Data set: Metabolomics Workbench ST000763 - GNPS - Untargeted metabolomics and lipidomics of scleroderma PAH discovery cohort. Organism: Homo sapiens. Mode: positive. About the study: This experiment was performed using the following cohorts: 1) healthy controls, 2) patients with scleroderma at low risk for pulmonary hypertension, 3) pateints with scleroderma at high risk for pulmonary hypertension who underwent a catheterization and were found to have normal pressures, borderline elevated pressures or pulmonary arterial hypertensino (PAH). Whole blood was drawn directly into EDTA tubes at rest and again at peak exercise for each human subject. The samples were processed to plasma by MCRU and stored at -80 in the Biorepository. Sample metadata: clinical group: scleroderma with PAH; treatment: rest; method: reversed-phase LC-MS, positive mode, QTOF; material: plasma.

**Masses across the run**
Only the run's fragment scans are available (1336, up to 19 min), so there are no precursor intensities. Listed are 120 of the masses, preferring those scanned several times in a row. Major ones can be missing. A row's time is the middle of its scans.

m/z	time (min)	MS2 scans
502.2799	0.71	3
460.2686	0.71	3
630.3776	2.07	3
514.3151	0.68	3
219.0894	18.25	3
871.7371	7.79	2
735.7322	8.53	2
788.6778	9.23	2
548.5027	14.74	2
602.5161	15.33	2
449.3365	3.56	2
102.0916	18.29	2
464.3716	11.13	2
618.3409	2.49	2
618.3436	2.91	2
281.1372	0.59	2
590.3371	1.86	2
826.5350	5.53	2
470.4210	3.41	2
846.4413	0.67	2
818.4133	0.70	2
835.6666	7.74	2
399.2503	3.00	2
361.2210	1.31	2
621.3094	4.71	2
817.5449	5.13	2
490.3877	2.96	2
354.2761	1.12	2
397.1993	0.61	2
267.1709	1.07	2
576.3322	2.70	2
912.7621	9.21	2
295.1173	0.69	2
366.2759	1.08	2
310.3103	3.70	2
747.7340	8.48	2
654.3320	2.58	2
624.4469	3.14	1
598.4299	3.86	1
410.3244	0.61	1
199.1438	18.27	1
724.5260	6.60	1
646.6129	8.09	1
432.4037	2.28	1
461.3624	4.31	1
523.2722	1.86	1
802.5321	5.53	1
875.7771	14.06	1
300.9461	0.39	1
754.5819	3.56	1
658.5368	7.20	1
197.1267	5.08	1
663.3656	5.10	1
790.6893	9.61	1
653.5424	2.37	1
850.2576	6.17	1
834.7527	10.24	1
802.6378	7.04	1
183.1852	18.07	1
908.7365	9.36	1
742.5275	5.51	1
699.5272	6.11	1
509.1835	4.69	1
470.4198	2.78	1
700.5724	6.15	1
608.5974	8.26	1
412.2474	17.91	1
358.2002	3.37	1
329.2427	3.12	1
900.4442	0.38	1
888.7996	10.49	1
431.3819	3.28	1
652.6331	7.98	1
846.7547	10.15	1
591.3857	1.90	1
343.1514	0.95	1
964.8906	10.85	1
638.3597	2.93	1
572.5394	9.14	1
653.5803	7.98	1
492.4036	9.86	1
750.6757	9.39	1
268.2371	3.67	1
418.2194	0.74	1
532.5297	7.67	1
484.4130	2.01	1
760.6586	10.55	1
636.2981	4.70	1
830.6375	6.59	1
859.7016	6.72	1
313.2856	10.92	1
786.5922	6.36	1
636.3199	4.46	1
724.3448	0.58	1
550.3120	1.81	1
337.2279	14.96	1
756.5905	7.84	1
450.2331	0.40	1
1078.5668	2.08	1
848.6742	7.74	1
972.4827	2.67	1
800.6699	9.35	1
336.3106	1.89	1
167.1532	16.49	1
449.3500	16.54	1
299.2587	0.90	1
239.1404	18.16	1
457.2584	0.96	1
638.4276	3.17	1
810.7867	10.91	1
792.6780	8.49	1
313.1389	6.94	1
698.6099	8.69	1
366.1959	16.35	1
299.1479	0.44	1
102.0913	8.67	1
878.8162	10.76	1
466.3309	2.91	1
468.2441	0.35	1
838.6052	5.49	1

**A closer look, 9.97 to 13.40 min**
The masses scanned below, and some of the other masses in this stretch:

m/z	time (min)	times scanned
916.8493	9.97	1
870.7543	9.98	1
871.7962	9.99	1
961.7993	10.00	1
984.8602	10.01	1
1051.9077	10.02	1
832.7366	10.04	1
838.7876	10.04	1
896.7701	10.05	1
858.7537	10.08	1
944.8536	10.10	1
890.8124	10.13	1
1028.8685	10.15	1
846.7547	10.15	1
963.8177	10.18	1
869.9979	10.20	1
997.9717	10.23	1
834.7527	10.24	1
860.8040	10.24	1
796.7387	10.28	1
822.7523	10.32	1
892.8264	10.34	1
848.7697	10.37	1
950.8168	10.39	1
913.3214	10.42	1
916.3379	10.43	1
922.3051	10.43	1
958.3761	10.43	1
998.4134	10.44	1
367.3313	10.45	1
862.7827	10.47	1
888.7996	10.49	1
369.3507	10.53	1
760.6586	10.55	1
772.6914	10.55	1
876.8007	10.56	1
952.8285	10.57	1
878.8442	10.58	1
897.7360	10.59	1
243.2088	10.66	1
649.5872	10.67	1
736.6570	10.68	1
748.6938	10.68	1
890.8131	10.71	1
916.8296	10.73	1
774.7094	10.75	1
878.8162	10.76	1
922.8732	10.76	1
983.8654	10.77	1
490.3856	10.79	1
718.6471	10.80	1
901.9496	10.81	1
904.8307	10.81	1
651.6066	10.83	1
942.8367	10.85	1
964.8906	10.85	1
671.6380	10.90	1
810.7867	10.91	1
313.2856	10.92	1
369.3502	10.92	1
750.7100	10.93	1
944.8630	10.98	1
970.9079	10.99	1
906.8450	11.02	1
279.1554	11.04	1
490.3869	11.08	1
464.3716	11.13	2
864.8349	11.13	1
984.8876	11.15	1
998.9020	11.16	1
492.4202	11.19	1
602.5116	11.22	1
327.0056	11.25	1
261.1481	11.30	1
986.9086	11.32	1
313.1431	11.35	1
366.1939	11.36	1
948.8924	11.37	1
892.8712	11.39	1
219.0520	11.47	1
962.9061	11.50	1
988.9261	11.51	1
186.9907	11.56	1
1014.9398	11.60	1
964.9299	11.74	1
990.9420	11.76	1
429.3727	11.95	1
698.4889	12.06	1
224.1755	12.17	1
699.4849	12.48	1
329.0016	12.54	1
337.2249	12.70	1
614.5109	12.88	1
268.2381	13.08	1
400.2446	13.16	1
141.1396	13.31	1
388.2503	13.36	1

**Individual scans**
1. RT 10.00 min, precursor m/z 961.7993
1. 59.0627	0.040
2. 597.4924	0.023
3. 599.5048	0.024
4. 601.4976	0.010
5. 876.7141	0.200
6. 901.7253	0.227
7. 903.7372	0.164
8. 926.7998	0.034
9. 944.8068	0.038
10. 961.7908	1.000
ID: Ion formula probably C61H105N2O6+. This ion alone may not settle the call. Estimated probability 0.80.
Peaks: 961.7908 precursor; 903.7372 C58H97NO6+•; 901.7253 C59H97O6+ loss of C2H8N2; 876.7141 C56H94NO6+ loss of C5H11N; 599.5048 C39H67O4+

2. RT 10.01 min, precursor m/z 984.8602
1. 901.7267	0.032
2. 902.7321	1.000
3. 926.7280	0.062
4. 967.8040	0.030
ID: Ion formula probably C60H115NNaO7+. This ion alone may not settle the call.

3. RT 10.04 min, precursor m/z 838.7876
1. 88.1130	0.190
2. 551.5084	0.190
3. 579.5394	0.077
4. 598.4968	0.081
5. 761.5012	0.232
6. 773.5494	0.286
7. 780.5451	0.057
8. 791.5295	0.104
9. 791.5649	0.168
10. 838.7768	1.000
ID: Ion formula probably C52H104NO6+.

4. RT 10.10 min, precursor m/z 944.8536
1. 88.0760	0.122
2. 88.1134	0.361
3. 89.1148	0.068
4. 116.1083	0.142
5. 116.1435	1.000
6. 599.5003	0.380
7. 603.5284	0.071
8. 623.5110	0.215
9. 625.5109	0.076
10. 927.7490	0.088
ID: Low-mass fragments fit 116.1435 C7H18N+, 116.1083 C6H14NO+, 88.1134 C5H14N+, 88.0760 C4H10NO+.

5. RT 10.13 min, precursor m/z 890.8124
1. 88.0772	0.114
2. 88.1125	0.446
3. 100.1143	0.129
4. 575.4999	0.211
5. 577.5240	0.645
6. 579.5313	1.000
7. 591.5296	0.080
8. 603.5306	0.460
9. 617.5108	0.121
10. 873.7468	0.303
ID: Ion formula C56H108NO6+; adduct and structure open. A better scan would help confirm this.

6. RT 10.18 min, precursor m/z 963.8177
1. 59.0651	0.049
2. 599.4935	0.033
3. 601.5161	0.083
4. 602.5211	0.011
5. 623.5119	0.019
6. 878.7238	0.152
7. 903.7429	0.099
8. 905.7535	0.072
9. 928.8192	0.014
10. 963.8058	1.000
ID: Ion formula probably C61H107N2O6+. This ion alone may not settle the call. Estimated probability 0.53.
Peaks: 963.8058 precursor; 905.7535 C58H99NO6+•; 903.7429 C59H99O6+ loss of C2H8N2; 878.7238 C56H96NO6+ loss of C5H11N; 599.4935 C38H65NO4+•

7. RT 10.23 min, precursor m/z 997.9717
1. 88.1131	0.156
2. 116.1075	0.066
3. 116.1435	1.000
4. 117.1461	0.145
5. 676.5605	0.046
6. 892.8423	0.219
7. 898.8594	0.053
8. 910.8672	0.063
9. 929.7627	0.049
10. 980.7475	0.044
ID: Low-mass fragments fit 116.1435 C7H18N+, 88.1131 C5H14N+.

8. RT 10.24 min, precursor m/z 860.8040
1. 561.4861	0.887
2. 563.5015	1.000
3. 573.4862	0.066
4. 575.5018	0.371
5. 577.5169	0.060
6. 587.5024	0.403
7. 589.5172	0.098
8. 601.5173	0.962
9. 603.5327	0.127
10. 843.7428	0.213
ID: Ion formula probably C55H106NO5+.
Peaks: 603.5327 C39H71O4+; 589.5172 C38H69O4+; 577.5169 C37H69O4+; 575.5018 C37H67O4+; 563.5015 C36H67O4+; 561.4861 C36H65O4+

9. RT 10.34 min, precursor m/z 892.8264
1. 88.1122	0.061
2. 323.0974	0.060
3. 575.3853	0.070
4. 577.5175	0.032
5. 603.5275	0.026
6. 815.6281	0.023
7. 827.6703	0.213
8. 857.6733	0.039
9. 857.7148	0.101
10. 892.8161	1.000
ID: Ion formula probably C56H110NO6+. A better scan would help confirm this.

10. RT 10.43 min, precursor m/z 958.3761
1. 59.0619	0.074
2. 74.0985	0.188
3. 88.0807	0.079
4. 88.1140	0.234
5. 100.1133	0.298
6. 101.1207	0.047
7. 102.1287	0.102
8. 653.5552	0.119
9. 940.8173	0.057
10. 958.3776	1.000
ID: Low-mass fragments fit 102.1287 C6H16N+, 100.1133 C6H14N+.

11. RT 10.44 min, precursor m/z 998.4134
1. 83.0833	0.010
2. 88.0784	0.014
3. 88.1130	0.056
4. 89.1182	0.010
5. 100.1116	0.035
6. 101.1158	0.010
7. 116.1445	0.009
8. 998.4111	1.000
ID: Low-mass fragments fit 116.1445 C7H18N+, 100.1116 C6H14N+, 88.1130 C5H14N+.

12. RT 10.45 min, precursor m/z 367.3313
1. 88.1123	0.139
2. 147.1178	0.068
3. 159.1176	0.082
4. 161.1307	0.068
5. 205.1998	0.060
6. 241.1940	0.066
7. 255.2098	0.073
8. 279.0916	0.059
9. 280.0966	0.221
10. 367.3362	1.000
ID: Low-mass fragments fit 159.1176 C12H15+, 147.1178 C11H15+, 88.1123 C5H14N+.

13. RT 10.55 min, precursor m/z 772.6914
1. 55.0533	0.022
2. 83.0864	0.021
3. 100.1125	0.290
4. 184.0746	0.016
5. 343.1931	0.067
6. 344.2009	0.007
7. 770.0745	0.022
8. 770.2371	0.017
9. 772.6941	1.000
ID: Low-mass fragments fit 100.1125 C6H14N+, 83.0864 C6H11+, 55.0533 C4H7+.

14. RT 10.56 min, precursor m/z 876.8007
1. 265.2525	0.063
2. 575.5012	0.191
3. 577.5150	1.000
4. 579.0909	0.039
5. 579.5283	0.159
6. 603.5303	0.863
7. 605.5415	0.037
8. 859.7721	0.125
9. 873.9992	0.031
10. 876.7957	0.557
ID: triacylglycerol; TG 52:2; C55H102O6; [M+NH4]+.
Peaks: 876.7957 precursor; 859.7721 C55H103O6+ loss of NH3; 575.5012 C37H67O4+; 265.2525 C18H33O+

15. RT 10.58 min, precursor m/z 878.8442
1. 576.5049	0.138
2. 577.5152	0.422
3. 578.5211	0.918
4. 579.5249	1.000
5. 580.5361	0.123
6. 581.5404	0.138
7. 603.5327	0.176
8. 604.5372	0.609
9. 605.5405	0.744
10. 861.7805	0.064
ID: Ion formula probably C56H112NO5+.

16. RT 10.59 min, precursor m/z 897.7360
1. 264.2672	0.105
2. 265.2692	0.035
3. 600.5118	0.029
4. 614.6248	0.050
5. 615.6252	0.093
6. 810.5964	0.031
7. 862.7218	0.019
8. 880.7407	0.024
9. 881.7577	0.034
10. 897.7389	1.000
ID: Appears at about the same time as scan 14, and the two masses fit one molecule, C55H102O6, as [M+NH4]+ there and [M+K]+ here. The ion is then C55H102KO6+.

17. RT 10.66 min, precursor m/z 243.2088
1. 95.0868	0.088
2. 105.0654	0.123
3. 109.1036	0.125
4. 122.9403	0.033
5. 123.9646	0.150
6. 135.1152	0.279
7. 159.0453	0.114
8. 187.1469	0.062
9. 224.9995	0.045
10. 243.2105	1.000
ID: Ion formula C18H27+; adduct and structure open. A better scan would help confirm this.

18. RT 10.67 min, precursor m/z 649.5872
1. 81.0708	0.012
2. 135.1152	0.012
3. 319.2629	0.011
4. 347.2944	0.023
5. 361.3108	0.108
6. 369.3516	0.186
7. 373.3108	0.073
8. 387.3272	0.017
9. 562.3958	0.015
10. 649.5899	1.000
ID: A weak lead: CE 18:2, C45H76O2, [M+H]+. Estimated probability 0.56.
Peaks: 649.5899 precursor; 387.3272 C26H43O2+; 373.3108 C25H41O2+; 369.3516 C27H45+; 361.3108 C24H41O2+; 347.2944 C23H39O2+; 319.2629 C21H35O2+; 81.0708 C6H9+

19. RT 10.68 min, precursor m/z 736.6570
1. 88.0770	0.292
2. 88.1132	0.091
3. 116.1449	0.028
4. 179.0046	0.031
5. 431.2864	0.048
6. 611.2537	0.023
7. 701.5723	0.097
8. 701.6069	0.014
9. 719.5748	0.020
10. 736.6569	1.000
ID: Low-mass fragments fit 88.1132 C5H14N+, 88.0770 C4H10NO+.

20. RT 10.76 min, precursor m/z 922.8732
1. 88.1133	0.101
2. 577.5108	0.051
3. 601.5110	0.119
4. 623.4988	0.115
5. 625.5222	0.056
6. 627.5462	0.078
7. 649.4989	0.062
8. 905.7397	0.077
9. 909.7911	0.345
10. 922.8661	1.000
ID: Ion formula C58H116NO6+; adduct and structure open. A better scan would help confirm this.

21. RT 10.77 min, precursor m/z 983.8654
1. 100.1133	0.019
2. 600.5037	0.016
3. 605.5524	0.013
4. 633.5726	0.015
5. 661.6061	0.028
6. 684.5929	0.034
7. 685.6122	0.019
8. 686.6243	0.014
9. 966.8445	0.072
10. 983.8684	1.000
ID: Precursor loses NH3 to 966.8445. Low-mass fragments fit 100.1133 C6H14N+.

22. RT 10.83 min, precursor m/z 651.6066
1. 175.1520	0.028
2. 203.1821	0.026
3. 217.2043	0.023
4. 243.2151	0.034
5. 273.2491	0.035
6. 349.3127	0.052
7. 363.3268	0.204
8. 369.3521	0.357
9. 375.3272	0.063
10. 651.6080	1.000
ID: A weak lead: CE 18:1, C45H78O2, [M+H]+. Estimated probability 0.58.
Peaks: 651.6080 precursor; 375.3272 C25H43O2+; 369.3521 C27H45+; 363.3268 C24H43O2+; 349.3127 C23H41O2+

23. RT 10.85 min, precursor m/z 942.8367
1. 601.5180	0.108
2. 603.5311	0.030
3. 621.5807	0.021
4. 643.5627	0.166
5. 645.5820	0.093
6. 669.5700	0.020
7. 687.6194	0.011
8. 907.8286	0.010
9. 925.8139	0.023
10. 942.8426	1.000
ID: Ion formula probably C60H110NO6+.

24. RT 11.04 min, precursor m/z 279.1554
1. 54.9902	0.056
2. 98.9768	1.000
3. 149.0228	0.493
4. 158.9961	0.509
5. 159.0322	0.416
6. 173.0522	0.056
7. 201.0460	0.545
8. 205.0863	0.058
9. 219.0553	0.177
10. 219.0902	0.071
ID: Likely calcium adduct ion: CaC10H27N2O4+. Estimated probability 0.73.

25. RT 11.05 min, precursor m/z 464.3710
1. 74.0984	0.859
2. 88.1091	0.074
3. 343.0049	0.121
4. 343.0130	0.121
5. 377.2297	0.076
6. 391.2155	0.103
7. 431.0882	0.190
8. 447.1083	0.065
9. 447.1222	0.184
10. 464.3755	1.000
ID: Ion formula probably C28H50NO4+. A better scan would help confirm this.

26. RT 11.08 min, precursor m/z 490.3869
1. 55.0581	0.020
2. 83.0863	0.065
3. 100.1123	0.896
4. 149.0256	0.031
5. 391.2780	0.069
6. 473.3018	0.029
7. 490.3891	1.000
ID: Likely formula C30H51NO4 ([M+H]+, ion C30H52NO4+). Estimated probability 0.87.
Peaks: 490.3891 precursor; 100.1123 C6H14N+; 83.0863 C6H11+

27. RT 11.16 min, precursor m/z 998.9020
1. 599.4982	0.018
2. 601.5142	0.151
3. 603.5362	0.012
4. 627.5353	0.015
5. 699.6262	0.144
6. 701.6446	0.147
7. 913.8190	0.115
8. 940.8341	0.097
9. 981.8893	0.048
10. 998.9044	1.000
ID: Ion formula probably C64H118NO6+. What was isolated is the M+2 isotope of that ion. Estimated probability 0.82.

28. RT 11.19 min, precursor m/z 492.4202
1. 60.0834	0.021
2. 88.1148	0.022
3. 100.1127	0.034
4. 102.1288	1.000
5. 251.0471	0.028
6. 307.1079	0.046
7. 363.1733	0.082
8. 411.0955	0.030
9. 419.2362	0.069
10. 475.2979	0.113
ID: Low-mass fragments fit 102.1288 C6H16N+. Formula candidates: C34H54NO+ 0.30.

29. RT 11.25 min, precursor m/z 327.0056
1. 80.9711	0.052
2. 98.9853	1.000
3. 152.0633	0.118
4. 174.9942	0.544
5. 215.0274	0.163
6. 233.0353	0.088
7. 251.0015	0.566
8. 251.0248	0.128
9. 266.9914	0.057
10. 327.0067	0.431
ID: Ion formula probably C9H19Cl3O4P+.

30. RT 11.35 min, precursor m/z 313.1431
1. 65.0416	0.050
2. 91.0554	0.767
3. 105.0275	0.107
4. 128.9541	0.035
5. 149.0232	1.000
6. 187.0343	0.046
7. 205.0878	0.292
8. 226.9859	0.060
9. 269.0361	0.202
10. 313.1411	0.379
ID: [M+H]+ of C19H20O4; probably Benzyl butyl phthalate, CCCCOC(=O)c1ccccc1C(=O)OCc1ccccc1 or a near isomer. Estimated probability 0.80. Class: Benzene and substituted derivatives. A better scan would help confirm this.
Peaks: 313.1411 precursor; 149.0232 C8H5O3+ loss of C11H16O; 91.0554 C7H7+

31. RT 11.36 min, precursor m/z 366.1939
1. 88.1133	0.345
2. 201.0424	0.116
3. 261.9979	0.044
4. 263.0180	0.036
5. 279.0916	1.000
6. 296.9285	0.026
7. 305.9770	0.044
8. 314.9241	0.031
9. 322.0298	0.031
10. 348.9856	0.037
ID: Low-mass fragments fit 88.1133 C5H14N+. Formula candidates: C16H32NO6S+ 0.13.

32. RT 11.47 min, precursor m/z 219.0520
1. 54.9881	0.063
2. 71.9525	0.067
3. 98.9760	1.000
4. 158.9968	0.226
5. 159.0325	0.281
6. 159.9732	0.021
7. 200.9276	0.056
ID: Likely metal adduct ion. Estimated probability 0.60.

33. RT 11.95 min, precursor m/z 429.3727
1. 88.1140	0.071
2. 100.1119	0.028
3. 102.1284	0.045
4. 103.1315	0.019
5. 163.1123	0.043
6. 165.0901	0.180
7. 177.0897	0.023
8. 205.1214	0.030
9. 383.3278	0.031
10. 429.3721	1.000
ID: Ion formula C29H49O2+; adduct and structure open. A better scan would help confirm this. Estimated probability 0.96.
Peaks: 429.3721 precursor; 205.1214 C13H17O2+; 165.0901 C10H13O2+; 163.1123 C11H15O+

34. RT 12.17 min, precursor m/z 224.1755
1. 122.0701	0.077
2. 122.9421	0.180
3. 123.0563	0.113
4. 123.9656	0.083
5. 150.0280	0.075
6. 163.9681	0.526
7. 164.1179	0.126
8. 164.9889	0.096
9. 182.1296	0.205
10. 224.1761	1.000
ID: Ion formula probably C12H22N3O+. This ion alone may not settle the call.

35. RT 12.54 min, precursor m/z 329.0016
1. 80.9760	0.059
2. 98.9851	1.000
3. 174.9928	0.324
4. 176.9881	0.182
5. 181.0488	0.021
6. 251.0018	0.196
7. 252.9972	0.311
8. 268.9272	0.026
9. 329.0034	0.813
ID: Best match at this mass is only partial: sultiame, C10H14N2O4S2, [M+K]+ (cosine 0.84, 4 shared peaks).

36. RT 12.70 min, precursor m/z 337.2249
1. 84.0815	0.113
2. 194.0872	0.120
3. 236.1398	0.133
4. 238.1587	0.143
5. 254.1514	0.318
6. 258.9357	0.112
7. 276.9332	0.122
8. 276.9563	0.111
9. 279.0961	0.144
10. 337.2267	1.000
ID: Low-mass fragments fit 84.0815 C5H10N+.

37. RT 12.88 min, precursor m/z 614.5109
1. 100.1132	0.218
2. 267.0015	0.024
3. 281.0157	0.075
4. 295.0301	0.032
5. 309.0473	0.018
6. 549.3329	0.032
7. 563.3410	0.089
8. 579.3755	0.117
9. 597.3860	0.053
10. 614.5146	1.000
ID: Low-mass fragments fit 100.1132 C6H14N+.

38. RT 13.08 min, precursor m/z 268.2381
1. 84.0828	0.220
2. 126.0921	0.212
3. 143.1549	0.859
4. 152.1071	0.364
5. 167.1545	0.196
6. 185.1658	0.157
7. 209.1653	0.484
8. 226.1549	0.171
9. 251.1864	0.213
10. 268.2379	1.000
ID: Precursor loses C3H9N to 209.1653. Low-mass fragments fit 167.1545 C10H19N2+, 143.1549 C8H19N2+, 126.0921 C7H12NO+. Formula candidates: C15H30N3O+ 0.39.

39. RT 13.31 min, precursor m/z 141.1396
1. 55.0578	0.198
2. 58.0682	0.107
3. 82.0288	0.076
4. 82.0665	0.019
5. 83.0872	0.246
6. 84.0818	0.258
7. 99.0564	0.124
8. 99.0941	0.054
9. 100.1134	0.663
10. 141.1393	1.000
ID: Ion formula probably C8H17N2+. Estimated probability 0.69.
Peaks: 141.1393 precursor; 100.1134 C6H14N+ loss of C2H3N; 84.0818 C5H10N+ loss of C3H7N

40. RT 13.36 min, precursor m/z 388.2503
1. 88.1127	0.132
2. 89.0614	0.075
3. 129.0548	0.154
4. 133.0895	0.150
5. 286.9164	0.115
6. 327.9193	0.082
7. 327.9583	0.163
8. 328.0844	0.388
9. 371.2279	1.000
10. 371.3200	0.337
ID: Low-mass fragments fit 88.1127 C5H14N+.

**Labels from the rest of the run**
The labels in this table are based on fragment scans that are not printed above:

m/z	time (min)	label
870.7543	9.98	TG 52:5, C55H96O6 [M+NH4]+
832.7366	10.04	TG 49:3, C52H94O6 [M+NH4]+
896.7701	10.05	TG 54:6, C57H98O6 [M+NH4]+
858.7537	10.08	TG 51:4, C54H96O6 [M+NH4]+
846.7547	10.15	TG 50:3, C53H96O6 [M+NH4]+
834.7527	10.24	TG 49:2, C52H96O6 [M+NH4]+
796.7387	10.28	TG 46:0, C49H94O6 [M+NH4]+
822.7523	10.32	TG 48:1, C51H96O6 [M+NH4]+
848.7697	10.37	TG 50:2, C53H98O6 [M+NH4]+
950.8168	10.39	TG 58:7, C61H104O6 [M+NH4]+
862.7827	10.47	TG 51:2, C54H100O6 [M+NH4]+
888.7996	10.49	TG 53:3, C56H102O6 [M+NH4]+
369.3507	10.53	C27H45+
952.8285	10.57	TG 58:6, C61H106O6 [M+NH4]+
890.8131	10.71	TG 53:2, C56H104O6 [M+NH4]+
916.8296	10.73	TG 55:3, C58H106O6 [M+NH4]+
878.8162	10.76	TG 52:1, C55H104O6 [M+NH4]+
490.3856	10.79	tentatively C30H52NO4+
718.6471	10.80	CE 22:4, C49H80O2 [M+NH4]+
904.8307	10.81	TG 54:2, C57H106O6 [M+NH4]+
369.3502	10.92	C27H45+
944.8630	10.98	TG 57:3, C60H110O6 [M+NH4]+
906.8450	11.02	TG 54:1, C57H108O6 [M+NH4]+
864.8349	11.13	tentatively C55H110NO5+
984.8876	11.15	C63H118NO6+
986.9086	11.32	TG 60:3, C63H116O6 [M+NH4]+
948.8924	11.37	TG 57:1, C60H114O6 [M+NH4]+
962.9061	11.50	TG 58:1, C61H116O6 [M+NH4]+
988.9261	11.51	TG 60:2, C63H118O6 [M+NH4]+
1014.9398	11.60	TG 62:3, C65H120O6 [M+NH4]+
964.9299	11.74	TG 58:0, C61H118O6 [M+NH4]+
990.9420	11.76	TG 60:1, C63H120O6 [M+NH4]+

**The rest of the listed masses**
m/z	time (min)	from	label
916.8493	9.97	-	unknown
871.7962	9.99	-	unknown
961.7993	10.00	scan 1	tentatively C61H105N2O6+
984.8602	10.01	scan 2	tentatively C60H115NNaO7+
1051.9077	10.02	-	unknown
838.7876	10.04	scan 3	tentatively C52H104NO6+
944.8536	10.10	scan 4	unknown
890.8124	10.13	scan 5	probably C56H108NO6+
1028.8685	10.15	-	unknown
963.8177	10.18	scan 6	tentatively C61H107N2O6+
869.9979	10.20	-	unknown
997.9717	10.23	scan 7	unknown
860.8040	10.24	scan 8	tentatively C55H106NO5+
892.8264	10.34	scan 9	tentatively C56H110NO6+
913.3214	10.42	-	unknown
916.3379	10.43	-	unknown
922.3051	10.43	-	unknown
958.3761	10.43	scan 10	unknown
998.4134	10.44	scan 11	unknown
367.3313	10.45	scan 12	unknown
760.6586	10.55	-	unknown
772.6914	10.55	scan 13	unknown
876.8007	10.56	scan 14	TG 52:2, C55H102O6 [M+NH4]+
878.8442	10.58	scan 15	tentatively C56H112NO5+
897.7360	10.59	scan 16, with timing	probably [M+K]+ of the molecule that gives 876.8007 (TG 52:2)
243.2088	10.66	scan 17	probably C18H27+
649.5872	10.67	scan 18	tentatively CE 18:2, C45H76O2 [M+H]+
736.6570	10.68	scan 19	unknown
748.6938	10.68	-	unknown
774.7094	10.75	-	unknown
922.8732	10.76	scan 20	probably C58H116NO6+
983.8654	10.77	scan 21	unknown
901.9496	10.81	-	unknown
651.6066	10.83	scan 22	tentatively CE 18:1, C45H78O2 [M+H]+
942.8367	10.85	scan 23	perhaps an isotope peak of C60H110NO6+
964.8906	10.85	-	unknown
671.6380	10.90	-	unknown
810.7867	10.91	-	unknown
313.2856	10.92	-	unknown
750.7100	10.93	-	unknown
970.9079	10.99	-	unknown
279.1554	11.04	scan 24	probably a calcium adduct ion
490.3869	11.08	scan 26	probably C30H51NO4 [M+H]+
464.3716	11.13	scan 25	tentatively C28H50NO4+
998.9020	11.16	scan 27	perhaps an isotope peak of C64H118NO6+
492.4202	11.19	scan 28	unknown
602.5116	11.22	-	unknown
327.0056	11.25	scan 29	tentatively C9H19Cl3O4P+
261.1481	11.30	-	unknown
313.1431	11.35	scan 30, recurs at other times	likely Benzyl butyl phthalate or an isomer, C19H20O4 [M+H]+, usually a lab contaminant (perhaps background, or a peak's tail)
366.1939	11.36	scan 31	unknown
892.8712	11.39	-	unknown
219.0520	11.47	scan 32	probably a metal adduct ion
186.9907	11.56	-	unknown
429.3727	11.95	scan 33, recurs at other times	probably C29H49O2+ (perhaps background, or a peak's tail)
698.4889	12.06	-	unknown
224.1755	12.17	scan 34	tentatively C12H22N3O+
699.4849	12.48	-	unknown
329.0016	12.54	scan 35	unknown
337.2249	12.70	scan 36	unknown
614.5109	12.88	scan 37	unknown
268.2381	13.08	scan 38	unknown
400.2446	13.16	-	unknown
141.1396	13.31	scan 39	tentatively C8H17N2+
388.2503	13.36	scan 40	unknown

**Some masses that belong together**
- At 10.56 min, 2 masses probably come from one molecule, TG 52:2 (C55H102O6): 876.8007 [M+NH4]+ and 897.7360 [M+K]+.